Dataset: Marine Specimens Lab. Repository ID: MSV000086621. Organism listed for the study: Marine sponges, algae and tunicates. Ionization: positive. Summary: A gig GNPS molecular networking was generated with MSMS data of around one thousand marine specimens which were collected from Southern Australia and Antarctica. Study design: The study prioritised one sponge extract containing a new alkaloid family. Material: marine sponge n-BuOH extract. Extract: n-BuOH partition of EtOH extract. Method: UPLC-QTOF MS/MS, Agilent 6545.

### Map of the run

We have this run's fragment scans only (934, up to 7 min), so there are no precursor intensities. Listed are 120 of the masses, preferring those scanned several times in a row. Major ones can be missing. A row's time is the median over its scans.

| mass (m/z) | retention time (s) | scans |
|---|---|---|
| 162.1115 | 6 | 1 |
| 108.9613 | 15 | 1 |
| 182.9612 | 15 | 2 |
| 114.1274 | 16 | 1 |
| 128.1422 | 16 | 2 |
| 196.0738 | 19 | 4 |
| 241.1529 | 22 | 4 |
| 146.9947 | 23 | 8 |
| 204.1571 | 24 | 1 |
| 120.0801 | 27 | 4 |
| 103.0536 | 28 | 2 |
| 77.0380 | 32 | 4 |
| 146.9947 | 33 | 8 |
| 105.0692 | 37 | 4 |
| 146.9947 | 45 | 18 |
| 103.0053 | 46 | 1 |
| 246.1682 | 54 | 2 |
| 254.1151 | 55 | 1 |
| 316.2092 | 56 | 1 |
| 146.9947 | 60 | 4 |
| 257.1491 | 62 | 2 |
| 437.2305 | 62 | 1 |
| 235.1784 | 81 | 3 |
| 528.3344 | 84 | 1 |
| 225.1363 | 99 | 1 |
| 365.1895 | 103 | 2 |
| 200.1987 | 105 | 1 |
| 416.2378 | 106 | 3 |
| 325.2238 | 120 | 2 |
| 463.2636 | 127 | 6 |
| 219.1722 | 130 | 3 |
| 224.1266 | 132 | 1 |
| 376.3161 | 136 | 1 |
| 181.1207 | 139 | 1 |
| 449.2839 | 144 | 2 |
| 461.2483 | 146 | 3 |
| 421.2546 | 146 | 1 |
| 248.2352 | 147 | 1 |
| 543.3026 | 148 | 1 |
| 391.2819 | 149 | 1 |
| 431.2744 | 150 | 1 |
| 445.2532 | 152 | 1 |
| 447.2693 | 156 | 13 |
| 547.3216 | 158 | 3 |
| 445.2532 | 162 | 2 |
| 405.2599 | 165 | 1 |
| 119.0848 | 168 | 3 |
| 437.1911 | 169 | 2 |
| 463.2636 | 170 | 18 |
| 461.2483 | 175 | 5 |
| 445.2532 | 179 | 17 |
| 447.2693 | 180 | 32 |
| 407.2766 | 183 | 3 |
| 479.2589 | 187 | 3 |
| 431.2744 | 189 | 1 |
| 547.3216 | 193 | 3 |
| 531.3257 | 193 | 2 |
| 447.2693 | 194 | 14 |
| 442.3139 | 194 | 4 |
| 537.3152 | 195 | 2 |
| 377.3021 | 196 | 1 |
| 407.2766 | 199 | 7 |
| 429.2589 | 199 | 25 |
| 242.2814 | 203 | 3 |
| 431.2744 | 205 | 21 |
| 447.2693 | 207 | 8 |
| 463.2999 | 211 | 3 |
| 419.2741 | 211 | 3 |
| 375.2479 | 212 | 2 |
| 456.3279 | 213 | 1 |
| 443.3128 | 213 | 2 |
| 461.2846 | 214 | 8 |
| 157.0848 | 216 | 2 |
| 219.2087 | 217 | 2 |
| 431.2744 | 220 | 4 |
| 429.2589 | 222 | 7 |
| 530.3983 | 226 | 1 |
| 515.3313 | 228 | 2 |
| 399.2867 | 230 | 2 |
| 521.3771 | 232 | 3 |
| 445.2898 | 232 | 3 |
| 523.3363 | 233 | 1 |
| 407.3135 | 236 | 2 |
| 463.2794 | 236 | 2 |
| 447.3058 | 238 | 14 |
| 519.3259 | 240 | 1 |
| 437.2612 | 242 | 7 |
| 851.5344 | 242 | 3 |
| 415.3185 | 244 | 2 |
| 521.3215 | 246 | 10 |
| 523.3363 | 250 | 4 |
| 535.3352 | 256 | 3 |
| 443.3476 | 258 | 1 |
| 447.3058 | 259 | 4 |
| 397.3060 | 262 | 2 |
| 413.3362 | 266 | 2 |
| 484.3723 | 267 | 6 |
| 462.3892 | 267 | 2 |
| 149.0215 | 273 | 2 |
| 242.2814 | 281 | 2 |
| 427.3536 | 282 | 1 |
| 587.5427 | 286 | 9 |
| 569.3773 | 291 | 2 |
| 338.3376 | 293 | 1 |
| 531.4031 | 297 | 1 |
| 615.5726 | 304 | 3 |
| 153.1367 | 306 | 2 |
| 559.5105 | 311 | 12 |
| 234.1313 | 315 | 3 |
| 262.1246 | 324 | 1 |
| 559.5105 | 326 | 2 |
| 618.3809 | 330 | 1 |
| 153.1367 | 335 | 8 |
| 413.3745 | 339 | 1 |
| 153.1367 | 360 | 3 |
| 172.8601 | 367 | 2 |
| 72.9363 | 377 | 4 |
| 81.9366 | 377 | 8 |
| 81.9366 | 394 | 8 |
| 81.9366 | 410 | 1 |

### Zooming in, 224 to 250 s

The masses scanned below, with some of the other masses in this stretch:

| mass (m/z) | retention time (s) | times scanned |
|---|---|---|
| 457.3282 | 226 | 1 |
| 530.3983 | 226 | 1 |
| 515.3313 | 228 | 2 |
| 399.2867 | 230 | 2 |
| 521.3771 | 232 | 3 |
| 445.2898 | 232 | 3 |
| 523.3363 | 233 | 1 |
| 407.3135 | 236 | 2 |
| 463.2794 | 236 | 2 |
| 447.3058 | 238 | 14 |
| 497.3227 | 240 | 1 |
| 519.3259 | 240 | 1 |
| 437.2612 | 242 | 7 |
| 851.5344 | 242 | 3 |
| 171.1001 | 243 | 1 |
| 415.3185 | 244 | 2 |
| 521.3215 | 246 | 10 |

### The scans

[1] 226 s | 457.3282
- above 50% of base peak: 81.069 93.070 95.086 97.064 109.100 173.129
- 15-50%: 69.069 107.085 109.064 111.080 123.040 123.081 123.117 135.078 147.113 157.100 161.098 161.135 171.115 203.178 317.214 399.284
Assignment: Best ion formula, uncertain: C29H45O4+. (p = 0.83).
Fragment ions: 69.069 C5H9+; 81.069 C6H9+; 93.070 C7H9+; 95.086 C7H11+; 97.064 C6H9O+; 107.085 C8H11+; 109.064 C7H9O+; 109.100 C8H13+; 111.080 C7H11O+; 123.081 C8H11O+; 123.117 C9H15+; 157.100 C12H13+; 203.178 C15H23+

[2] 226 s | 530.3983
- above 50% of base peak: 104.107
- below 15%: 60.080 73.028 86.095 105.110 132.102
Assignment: The ion is C29H56NO7+. (p = 0.99).
Fragment ions: 60.080 C3H10N+; 73.028 C3H5O2+; 86.095 C5H12N+; 104.107 C5H14NO+; 132.102 C6H14NO2+
Structure candidates for C29H55NO7 [M+H]+, most likely first: CCCCCCCCCC=CCCCCCCCC(=O)OCC(O)COC(OCC[N+](C)(C)C)C(=O)[O-]: 0.25; none of these: 0.75

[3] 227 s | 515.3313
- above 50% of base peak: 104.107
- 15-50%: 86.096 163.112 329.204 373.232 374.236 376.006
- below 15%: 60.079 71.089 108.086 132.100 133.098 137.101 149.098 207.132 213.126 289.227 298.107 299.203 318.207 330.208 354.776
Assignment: Small ions: 104.107 C5H14NO+, 86.096 C5H12N+.

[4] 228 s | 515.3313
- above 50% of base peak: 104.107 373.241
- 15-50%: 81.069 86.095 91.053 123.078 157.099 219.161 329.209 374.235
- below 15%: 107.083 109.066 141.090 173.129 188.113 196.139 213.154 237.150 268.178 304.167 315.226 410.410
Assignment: Small ions: 109.066 C7H9O+, 104.107 C5H14NO+, 86.095 C5H12N+.

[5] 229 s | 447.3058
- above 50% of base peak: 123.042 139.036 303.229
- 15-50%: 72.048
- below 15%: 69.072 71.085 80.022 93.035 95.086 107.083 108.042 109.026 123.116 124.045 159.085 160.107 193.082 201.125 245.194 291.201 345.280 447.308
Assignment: Small ions: 95.086 C7H11+, 71.085 C5H11+.

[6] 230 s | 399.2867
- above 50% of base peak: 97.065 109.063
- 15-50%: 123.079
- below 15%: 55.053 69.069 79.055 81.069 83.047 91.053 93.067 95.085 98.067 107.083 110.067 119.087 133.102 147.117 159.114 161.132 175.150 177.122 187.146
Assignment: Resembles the [M+H]+ spectrum of testosterone acetate (CC(=O)OC1CCC2C3CCC4=CC(=O)CCC4(C)C3CCC12C, m/z 331.2268); the precursor differs by +C5H8. Ion C26H39O3+, neutral C26H38O3. The link is tentative.
Fragment ions: 55.053 C4H7+; 69.069 C5H9+; 79.055 C6H7+; 81.069 C6H9+; 91.053 C7H7+; 95.085 C7H11+; 97.065 C6H9O+; 109.063 C7H9O+; 119.087 C9H11+; 123.079 C8H11O+; 133.102 C10H13+; 147.117 C11H15+; 161.132 C12H17+; 187.146 C14H19+

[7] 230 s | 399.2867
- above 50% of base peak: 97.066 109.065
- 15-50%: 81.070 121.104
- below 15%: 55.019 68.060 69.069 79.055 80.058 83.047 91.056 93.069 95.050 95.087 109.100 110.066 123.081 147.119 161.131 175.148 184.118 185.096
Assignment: C26H39O3+; most likely C26H38O3 as [M+H]+. No structure assigned. (p = 0.96).
Fragment ions: 55.019 C3H3O+; 69.069 C5H9+; 79.055 C6H7+; 81.070 C6H9+; 93.069 C7H9+; 95.050 C6H7O+; 95.087 C7H11+; 109.065 C7H9O+; 109.100 C8H13+; 123.081 C8H11O+; 161.131 C12H17+; 175.148 C13H19+; 185.096 C13H13O+
Structure candidates for C26H38O3 [M+H]+, most likely first: Testosterone hexahydrobenzoate, CC12CCC(=O)C=C1CCC1C2CCC2(C)C(OC(=O)C3CCCCC3)CCC12: 0.07; C=CCCCC1CC2=CC(=O)CCC2(C)C2CCC3(C)C(OC(C)=O)CCC3C12: 0.07; CCCCC1CC2=CC(=O)CCC2(C)C2CCC3(C)C(CCC34CCC(=O)O4)C12: 0.05; none of these: 0.81

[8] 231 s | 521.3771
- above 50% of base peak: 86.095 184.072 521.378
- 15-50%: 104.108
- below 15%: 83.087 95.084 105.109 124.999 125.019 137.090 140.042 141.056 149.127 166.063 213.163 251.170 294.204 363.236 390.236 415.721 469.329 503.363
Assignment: Small ions: 149.127 C6H17N2O2+, 104.108 C5H14NO+, 86.095 C5H12N+, 83.087 C6H11+.

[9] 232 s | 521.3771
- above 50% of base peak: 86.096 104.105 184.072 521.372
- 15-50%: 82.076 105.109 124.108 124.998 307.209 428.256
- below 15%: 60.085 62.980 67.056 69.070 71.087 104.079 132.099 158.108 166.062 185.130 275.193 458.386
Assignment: Small ions: 86.096 C5H12N+, 69.070 C5H9+.

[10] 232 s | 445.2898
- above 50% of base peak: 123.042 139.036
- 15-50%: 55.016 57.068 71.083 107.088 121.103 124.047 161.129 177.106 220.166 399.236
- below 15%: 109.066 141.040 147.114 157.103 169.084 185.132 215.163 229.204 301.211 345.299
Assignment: Small ions: 109.066 C7H9O+.

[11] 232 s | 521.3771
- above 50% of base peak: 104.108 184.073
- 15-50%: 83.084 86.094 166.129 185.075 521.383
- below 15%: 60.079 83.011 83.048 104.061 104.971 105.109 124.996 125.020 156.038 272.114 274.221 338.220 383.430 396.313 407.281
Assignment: Small ions: 104.108 C5H14NO+, 83.084 C6H11+.

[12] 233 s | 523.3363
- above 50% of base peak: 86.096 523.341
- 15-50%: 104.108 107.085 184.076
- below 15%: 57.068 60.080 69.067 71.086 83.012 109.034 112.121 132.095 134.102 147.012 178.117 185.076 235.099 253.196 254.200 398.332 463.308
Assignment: Small ions: 104.108 C5H14NO+, 86.096 C5H12N+, 71.086 C5H11+, 60.080 C3H10N+, 57.068 C4H9+.

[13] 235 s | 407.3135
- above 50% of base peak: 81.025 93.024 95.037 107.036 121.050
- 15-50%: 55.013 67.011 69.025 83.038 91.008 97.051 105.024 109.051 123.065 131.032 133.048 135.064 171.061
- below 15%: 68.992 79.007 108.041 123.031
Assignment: The ion is C25H43O4+. A better scan would help confirm this. Much of the strong signal is not assigned to this ion.

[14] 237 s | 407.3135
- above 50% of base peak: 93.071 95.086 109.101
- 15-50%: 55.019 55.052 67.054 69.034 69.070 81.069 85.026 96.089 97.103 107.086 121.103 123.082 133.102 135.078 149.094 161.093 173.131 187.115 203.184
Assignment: The ion is C25H43O4+. (p = 0.94).
Fragment ions: 55.019 C3H3O+; 67.054 C5H7+; 69.034 C4H5O+; 69.070 C5H9+; 81.069 C6H9+; 93.071 C7H9+; 95.086 C7H11+; 107.086 C8H11+; 109.101 C8H13+; 133.102 C10H13+; 173.131 C13H17+

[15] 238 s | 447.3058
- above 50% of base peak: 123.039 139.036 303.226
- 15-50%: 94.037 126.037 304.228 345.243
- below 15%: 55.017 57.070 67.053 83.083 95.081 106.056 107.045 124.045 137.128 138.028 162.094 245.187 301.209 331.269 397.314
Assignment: Small ions: 57.070 C4H9+, 55.017 C3H3O+.

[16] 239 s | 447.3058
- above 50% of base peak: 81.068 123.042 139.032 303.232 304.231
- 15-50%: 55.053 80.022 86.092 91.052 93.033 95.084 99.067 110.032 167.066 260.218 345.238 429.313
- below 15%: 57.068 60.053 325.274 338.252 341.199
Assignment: Small ions: 57.068 C4H9+, 55.053 C4H7+.

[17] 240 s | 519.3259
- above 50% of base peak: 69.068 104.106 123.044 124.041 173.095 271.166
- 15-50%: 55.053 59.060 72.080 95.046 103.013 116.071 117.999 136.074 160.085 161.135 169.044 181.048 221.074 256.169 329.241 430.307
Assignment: Small ions: 116.071 C5H10NO2+, 104.106 C5H14NO+, 72.080 C4H10N+, 59.060 C2H7N2+, 55.053 C4H7+.

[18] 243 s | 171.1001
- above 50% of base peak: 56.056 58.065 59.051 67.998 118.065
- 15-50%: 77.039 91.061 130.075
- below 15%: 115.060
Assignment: No confident match or formula.

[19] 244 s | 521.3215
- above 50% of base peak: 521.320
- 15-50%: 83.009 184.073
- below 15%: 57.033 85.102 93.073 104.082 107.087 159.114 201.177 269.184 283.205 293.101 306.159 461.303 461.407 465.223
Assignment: Neutral losses: C2H4O2 to 461.303. Small ions: 104.082 C3H10N3O+, 85.102 C6H13+, 57.033 C3H5O+.

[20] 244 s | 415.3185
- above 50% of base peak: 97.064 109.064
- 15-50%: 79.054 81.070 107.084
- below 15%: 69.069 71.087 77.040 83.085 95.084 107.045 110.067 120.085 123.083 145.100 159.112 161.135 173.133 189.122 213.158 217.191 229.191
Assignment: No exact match. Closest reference: testosterone acetate, CC(=O)OC1CCC2C3CCC4=CC(=O)CCC4(C)C3CCC12C ([M+H]+ 331.2268), shifted by +84.0939 (+C6H12). That gives C27H42O3 ([M+H]+). The link is tentative.
Fragment ions: 69.069 C5H9+; 77.040 C6H5+; 79.054 C6H7+; 81.070 C6H9+; 95.084 C7H11+; 97.064 C6H9O+; 107.084 C8H11+; 109.064 C7H9O+; 145.100 C11H13+; 173.133 C13H17+

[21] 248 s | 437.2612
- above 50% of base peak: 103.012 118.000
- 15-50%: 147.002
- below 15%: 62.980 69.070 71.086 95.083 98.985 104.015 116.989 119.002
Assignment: Small ions: 71.086 C5H11+, 69.070 C5H9+.

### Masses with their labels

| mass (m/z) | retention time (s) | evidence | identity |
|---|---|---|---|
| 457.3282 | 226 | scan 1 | tentatively C29H45O4+ |
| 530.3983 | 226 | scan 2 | C29H56NO7+ |
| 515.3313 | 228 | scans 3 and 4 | unknown |
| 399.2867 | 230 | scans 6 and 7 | probably C26H38O3 [M+H]+ |
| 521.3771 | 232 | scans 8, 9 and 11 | unknown |
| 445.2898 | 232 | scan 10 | unknown |
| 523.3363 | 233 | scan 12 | unknown |
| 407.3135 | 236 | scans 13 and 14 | probably C25H43O4+ (the spectrum may be mixed) |
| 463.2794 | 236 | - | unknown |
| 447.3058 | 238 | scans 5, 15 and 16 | unknown |
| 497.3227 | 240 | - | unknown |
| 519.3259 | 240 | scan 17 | unknown |
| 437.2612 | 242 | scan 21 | unknown |
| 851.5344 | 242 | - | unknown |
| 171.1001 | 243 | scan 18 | unknown |
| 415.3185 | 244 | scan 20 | probably C27H42O3 [M+H]+ |
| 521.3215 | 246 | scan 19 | unknown |